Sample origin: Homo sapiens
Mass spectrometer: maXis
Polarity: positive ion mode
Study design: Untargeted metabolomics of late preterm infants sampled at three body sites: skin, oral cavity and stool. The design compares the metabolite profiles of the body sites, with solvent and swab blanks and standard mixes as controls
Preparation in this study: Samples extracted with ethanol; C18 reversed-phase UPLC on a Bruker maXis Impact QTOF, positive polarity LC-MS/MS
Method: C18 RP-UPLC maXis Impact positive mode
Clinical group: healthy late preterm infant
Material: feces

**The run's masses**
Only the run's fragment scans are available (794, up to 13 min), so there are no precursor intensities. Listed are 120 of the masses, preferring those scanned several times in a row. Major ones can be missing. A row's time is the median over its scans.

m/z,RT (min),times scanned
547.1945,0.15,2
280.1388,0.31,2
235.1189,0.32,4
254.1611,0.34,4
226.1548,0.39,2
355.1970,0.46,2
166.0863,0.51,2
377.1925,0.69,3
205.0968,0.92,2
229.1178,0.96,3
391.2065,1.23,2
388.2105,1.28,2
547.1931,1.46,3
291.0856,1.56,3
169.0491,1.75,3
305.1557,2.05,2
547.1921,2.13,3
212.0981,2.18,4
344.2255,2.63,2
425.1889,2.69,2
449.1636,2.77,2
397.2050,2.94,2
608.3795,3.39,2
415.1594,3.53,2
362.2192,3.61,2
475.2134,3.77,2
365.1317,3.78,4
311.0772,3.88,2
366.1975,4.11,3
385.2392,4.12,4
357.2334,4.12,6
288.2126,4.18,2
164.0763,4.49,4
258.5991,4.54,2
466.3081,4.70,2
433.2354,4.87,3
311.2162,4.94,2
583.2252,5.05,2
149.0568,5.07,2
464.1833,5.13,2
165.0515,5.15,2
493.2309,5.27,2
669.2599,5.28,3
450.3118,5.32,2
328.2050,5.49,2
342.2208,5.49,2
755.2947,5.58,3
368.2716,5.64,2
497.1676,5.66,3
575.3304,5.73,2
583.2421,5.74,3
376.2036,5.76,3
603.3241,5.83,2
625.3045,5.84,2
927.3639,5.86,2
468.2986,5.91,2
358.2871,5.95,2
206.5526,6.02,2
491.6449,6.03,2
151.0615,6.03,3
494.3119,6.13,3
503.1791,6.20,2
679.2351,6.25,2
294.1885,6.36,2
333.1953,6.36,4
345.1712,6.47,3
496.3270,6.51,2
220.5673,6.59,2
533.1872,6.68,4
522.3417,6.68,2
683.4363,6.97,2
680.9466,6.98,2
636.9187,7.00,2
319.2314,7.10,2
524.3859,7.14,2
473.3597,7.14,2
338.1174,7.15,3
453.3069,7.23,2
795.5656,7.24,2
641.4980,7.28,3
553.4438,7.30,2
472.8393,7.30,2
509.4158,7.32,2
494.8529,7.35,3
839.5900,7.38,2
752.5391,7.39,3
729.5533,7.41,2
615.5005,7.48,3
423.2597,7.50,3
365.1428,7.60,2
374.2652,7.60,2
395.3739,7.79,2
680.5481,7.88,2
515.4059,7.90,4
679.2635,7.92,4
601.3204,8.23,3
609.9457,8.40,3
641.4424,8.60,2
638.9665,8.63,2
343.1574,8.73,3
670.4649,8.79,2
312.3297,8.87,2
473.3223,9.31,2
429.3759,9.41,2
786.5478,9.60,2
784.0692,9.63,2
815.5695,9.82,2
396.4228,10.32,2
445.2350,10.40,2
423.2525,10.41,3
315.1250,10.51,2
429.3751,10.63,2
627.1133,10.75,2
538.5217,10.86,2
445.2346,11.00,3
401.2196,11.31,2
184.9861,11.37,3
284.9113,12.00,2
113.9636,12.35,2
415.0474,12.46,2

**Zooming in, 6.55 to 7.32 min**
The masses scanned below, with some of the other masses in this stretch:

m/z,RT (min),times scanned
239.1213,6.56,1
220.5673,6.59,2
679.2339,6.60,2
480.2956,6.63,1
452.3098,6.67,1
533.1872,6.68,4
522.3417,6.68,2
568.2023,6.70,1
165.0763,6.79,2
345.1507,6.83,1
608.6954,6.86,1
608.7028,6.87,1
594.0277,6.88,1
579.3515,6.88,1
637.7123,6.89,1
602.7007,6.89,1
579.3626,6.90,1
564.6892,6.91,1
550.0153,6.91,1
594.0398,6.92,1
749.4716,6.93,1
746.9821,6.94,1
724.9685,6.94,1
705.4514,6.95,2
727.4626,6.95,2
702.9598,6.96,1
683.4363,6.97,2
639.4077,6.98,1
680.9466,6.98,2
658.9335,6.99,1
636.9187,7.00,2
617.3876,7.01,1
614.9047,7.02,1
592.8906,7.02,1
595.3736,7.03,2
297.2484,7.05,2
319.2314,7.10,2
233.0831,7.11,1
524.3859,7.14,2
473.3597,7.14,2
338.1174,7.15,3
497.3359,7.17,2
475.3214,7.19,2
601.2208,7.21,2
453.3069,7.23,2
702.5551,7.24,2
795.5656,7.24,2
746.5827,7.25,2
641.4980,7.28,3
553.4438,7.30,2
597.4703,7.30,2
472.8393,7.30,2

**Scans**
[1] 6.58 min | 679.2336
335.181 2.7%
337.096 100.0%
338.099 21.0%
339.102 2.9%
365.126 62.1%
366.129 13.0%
Tentative formulas, best first: C34H40NaO13+, score 0.12.

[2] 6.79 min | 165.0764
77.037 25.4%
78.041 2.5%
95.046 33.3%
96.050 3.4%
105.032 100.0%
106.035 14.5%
Tentative formulas, best first: C7H9N4O+, score 0.84.

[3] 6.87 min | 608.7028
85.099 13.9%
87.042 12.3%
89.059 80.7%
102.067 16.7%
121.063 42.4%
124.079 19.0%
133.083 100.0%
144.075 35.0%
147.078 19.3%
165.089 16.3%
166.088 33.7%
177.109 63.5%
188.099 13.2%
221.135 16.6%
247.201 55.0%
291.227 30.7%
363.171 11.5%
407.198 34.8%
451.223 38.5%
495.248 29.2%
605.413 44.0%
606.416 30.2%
By mass alone: 144.075 C5H10N3O2+, 89.059 C4H9O2+, 87.042 C4H7O2+. Commonly read as 89.059 (polyethylene glycol unit), though other structures fit.

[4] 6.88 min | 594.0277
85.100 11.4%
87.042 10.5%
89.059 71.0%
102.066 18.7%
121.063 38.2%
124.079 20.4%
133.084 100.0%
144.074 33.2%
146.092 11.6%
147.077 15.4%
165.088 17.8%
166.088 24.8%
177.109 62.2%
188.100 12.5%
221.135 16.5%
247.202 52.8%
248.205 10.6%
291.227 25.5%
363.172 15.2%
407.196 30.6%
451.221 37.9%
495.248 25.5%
By mass alone: 89.059 C4H9O2+, 87.042 C4H7O2+, 85.100 C6H13+. Commonly read as 89.059 (polyethylene glycol unit), though other structures fit.

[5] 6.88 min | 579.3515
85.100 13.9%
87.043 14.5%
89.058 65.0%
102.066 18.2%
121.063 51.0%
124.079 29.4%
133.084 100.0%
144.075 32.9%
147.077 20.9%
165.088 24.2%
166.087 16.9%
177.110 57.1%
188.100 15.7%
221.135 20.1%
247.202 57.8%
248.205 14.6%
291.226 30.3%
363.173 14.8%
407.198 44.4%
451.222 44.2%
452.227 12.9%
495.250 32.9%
By mass alone: 144.075 C5H10N3O2+, 89.058 C4H9O2+, 87.043 C4H7O2+, 85.100 C6H13+. Commonly read as 89.058 (polyethylene glycol unit), though other structures fit.

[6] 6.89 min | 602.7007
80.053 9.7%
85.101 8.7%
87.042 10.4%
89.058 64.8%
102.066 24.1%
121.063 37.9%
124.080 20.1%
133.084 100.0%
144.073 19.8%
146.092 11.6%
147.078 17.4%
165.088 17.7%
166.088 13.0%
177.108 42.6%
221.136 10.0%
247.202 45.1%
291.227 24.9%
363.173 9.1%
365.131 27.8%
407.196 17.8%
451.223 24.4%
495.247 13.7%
By mass alone: 89.058 C4H9O2+, 87.042 C4H7O2+, 85.101 C6H13+. Commonly read as 89.058 (polyethylene glycol unit), though other structures fit.

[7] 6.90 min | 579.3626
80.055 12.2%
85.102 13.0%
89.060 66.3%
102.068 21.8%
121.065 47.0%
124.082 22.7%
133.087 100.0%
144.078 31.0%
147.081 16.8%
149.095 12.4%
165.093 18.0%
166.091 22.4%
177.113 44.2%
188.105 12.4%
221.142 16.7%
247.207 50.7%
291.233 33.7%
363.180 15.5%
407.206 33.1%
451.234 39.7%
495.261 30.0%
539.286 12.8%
By mass alone: 89.060 C4H9O2+, 85.102 C6H13+. Commonly read as 89.060 (polyethylene glycol unit), though other structures fit.

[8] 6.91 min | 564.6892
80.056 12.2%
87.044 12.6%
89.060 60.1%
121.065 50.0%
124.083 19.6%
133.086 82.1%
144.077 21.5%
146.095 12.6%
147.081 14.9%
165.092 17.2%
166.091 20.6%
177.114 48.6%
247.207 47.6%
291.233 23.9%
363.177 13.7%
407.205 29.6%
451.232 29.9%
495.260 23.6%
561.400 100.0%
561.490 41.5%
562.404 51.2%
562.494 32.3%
By mass alone: 89.060 C4H9O2+, 87.044 C4H7O2+. Commonly read as 89.060 (polyethylene glycol unit), though other structures fit.

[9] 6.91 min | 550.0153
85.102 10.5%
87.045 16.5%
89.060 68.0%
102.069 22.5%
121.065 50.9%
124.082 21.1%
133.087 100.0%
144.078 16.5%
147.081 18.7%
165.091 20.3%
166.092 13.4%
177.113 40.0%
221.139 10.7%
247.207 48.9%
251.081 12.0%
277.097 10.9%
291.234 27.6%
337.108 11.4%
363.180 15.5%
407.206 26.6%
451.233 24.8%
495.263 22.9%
By mass alone: 89.060 C4H9O2+, 87.045 C4H7O2+, 85.102 C6H13+. Commonly read as 89.060 (polyethylene glycol unit), though other structures fit.

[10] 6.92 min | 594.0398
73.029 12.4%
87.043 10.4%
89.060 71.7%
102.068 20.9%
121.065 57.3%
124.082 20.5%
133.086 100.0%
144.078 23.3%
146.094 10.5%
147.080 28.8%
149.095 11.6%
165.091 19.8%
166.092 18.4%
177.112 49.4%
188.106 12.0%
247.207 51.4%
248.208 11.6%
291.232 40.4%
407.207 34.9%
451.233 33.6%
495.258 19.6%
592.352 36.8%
By mass alone: 89.060 C4H9O2+, 87.043 C4H7O2+, 73.029 C3H5O2+. Commonly read as 89.060 (polyethylene glycol unit), though other structures fit.

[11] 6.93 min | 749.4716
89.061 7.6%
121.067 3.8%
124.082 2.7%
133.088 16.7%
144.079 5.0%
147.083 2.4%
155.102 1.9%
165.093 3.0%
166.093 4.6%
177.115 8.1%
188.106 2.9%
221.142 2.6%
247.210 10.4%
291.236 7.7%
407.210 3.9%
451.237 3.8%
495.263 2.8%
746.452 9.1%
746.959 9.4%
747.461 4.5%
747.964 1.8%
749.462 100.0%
By mass alone: 89.061 C4H9O2+. Commonly read as 89.061 (polyethylene glycol unit), though other structures fit.

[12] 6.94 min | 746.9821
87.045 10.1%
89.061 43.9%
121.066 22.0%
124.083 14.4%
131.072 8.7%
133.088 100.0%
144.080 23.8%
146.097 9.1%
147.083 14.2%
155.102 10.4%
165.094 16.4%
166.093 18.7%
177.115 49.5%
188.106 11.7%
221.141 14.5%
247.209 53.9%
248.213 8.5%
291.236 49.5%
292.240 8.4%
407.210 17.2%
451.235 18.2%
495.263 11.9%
By mass alone: 89.061 C4H9O2+, 87.045 C4H7O2+. Commonly read as 89.061 (polyethylene glycol unit), though other structures fit.

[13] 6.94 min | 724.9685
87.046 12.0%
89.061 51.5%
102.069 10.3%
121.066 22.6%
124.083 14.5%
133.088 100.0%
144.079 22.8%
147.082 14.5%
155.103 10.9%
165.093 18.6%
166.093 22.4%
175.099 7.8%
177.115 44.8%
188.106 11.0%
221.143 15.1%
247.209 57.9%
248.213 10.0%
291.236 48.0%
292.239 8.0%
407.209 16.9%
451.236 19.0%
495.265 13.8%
By mass alone: 89.061 C4H9O2+, 87.046 C4H7O2+. Commonly read as 89.061 (polyethylene glycol unit), though other structures fit.

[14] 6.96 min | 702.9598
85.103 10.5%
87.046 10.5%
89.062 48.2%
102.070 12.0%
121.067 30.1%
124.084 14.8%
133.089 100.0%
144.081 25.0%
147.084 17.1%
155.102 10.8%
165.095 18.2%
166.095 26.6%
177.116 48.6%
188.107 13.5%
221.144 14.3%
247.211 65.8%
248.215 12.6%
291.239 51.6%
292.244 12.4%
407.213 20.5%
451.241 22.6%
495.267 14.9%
By mass alone: 87.046 C4H7O2+, 85.103 C6H13+.

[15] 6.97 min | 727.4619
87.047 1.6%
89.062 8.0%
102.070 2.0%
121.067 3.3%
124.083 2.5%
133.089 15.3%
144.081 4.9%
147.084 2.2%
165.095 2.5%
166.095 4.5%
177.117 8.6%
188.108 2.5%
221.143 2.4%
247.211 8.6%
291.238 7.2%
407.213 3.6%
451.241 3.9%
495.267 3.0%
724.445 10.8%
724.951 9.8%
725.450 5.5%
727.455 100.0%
Ion formula probably C37H68NaO12+. Another ion of the same compound would help confirm this.

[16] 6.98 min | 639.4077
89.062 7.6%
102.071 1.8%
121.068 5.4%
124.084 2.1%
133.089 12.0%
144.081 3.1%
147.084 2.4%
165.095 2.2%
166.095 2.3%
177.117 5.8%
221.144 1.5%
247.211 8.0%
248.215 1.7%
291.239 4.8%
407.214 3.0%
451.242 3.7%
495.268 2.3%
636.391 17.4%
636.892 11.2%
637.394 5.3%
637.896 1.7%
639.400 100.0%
Ion formula probably C33H60NaO10+. A better scan would help confirm this.

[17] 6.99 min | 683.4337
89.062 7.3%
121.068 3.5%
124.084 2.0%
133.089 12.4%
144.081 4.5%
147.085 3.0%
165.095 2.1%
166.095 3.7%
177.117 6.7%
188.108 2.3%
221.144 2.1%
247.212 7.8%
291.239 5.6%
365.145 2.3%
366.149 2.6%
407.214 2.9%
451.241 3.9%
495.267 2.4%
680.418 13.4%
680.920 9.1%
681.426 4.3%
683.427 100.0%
Ion formula probably C35H64NaO11+. A better scan would help confirm this.

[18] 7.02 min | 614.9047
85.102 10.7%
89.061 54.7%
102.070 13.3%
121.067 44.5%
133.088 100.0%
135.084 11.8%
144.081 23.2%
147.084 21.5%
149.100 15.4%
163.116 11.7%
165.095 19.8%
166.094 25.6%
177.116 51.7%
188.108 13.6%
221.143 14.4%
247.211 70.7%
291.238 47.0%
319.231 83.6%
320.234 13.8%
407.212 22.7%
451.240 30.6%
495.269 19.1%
By mass alone: 89.061 C4H9O2+, 85.102 C6H13+. Commonly read as 89.061 (polyethylene glycol unit), though other structures fit.

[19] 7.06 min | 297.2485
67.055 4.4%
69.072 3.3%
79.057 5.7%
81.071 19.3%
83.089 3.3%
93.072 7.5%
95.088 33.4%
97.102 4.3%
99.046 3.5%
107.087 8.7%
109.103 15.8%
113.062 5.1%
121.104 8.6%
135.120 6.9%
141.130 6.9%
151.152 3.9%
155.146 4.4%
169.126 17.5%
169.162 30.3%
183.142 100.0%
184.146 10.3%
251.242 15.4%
Mass differences fit CH2O2 to 251.242. By mass alone: 93.072 C7H9+, 81.071 C6H9+.

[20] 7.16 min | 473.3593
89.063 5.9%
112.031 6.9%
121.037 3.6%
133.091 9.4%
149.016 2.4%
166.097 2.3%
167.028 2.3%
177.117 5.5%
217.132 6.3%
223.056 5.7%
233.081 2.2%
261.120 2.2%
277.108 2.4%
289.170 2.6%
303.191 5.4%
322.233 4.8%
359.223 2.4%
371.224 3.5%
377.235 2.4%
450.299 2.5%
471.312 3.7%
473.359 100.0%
Ion formula probably C30H49O4+. A better scan would help confirm this.

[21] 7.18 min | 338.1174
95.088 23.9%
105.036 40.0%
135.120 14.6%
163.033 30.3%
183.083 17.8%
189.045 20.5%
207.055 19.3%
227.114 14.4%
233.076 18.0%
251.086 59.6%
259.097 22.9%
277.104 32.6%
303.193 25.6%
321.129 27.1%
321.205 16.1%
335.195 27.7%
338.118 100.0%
Tentative formulas, best first: C15H20N3O4S+, score 0.15.

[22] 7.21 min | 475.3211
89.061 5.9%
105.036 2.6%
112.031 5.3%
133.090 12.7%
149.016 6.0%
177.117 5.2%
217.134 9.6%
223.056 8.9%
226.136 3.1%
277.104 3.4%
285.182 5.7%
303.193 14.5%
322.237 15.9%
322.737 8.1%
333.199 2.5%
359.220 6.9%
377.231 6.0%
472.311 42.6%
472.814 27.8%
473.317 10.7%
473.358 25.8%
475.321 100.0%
Ion formula probably C27H43N2O5+. This spectrum alone may not be enough to confirm it.

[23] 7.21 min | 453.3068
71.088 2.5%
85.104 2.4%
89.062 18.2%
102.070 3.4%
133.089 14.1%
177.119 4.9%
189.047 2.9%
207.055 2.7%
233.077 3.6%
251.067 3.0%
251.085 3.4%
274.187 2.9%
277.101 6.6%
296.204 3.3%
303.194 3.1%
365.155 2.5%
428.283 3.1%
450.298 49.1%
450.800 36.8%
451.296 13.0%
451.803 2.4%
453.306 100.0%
Ion formula probably C22H45O9+. This spectrum alone may not be enough to confirm it. Much of the strong signal is not assigned to this ion.

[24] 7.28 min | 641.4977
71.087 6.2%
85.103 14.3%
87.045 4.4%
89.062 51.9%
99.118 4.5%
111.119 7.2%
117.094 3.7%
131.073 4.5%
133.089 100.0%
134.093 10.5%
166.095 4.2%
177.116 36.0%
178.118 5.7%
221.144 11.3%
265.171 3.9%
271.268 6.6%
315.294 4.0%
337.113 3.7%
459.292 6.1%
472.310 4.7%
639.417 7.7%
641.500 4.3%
By mass alone: 85.103 C6H13+, 71.087 C5H11+.

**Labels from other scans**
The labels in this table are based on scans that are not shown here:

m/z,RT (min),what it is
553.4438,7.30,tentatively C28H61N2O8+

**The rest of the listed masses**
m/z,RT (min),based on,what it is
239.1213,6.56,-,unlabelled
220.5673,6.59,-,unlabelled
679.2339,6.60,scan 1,unlabelled
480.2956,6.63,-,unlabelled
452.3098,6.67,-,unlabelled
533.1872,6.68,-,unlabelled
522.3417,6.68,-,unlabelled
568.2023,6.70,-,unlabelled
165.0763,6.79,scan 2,unlabelled
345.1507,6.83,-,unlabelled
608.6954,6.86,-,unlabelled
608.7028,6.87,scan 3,unlabelled
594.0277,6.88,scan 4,unlabelled
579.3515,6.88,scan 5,unlabelled
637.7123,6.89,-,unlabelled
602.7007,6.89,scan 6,unlabelled
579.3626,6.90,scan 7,unlabelled
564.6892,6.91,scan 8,unlabelled
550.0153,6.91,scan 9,unlabelled
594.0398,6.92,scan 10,unlabelled
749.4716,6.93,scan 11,unlabelled
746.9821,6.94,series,"probably an ethoxylated polymer, one of a series 44.026 Da apart in neutral mass"
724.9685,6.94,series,"probably an ethoxylated polymer, one of a series 44.026 Da apart in neutral mass"
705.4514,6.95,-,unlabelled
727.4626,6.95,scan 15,tentatively C37H68NaO12+
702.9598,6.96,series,"probably an ethoxylated polymer, one of a series 44.026 Da apart in neutral mass"
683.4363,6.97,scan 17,tentatively C35H64NaO11+
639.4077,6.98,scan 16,tentatively C33H60NaO10+
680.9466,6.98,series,"probably an ethoxylated polymer, one of a series 44.026 Da apart in neutral mass"
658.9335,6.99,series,"probably an ethoxylated polymer, one of a series 44.026 Da apart in neutral mass"
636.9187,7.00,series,"probably an ethoxylated polymer, one of a series 44.026 Da apart in neutral mass"
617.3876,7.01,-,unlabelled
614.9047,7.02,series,"probably an ethoxylated polymer, one of a series 44.026 Da apart in neutral mass"
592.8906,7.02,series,"probably an ethoxylated polymer, one of a series 44.026 Da apart in neutral mass"
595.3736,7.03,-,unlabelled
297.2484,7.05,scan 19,unlabelled
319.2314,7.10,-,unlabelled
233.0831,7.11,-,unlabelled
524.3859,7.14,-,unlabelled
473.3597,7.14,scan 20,tentatively C30H49O4+
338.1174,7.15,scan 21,unlabelled
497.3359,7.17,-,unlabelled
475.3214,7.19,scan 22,tentatively C27H43N2O5+
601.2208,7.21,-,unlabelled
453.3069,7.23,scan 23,tentatively C22H45O9+ (the spectrum may be mixed)
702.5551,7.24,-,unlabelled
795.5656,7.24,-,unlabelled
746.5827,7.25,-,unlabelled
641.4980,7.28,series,"probably an ethoxylated polymer, one of a series 44.026 Da apart in neutral mass"
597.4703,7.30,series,"probably an ethoxylated polymer, one of a series 44.026 Da apart in neutral mass"
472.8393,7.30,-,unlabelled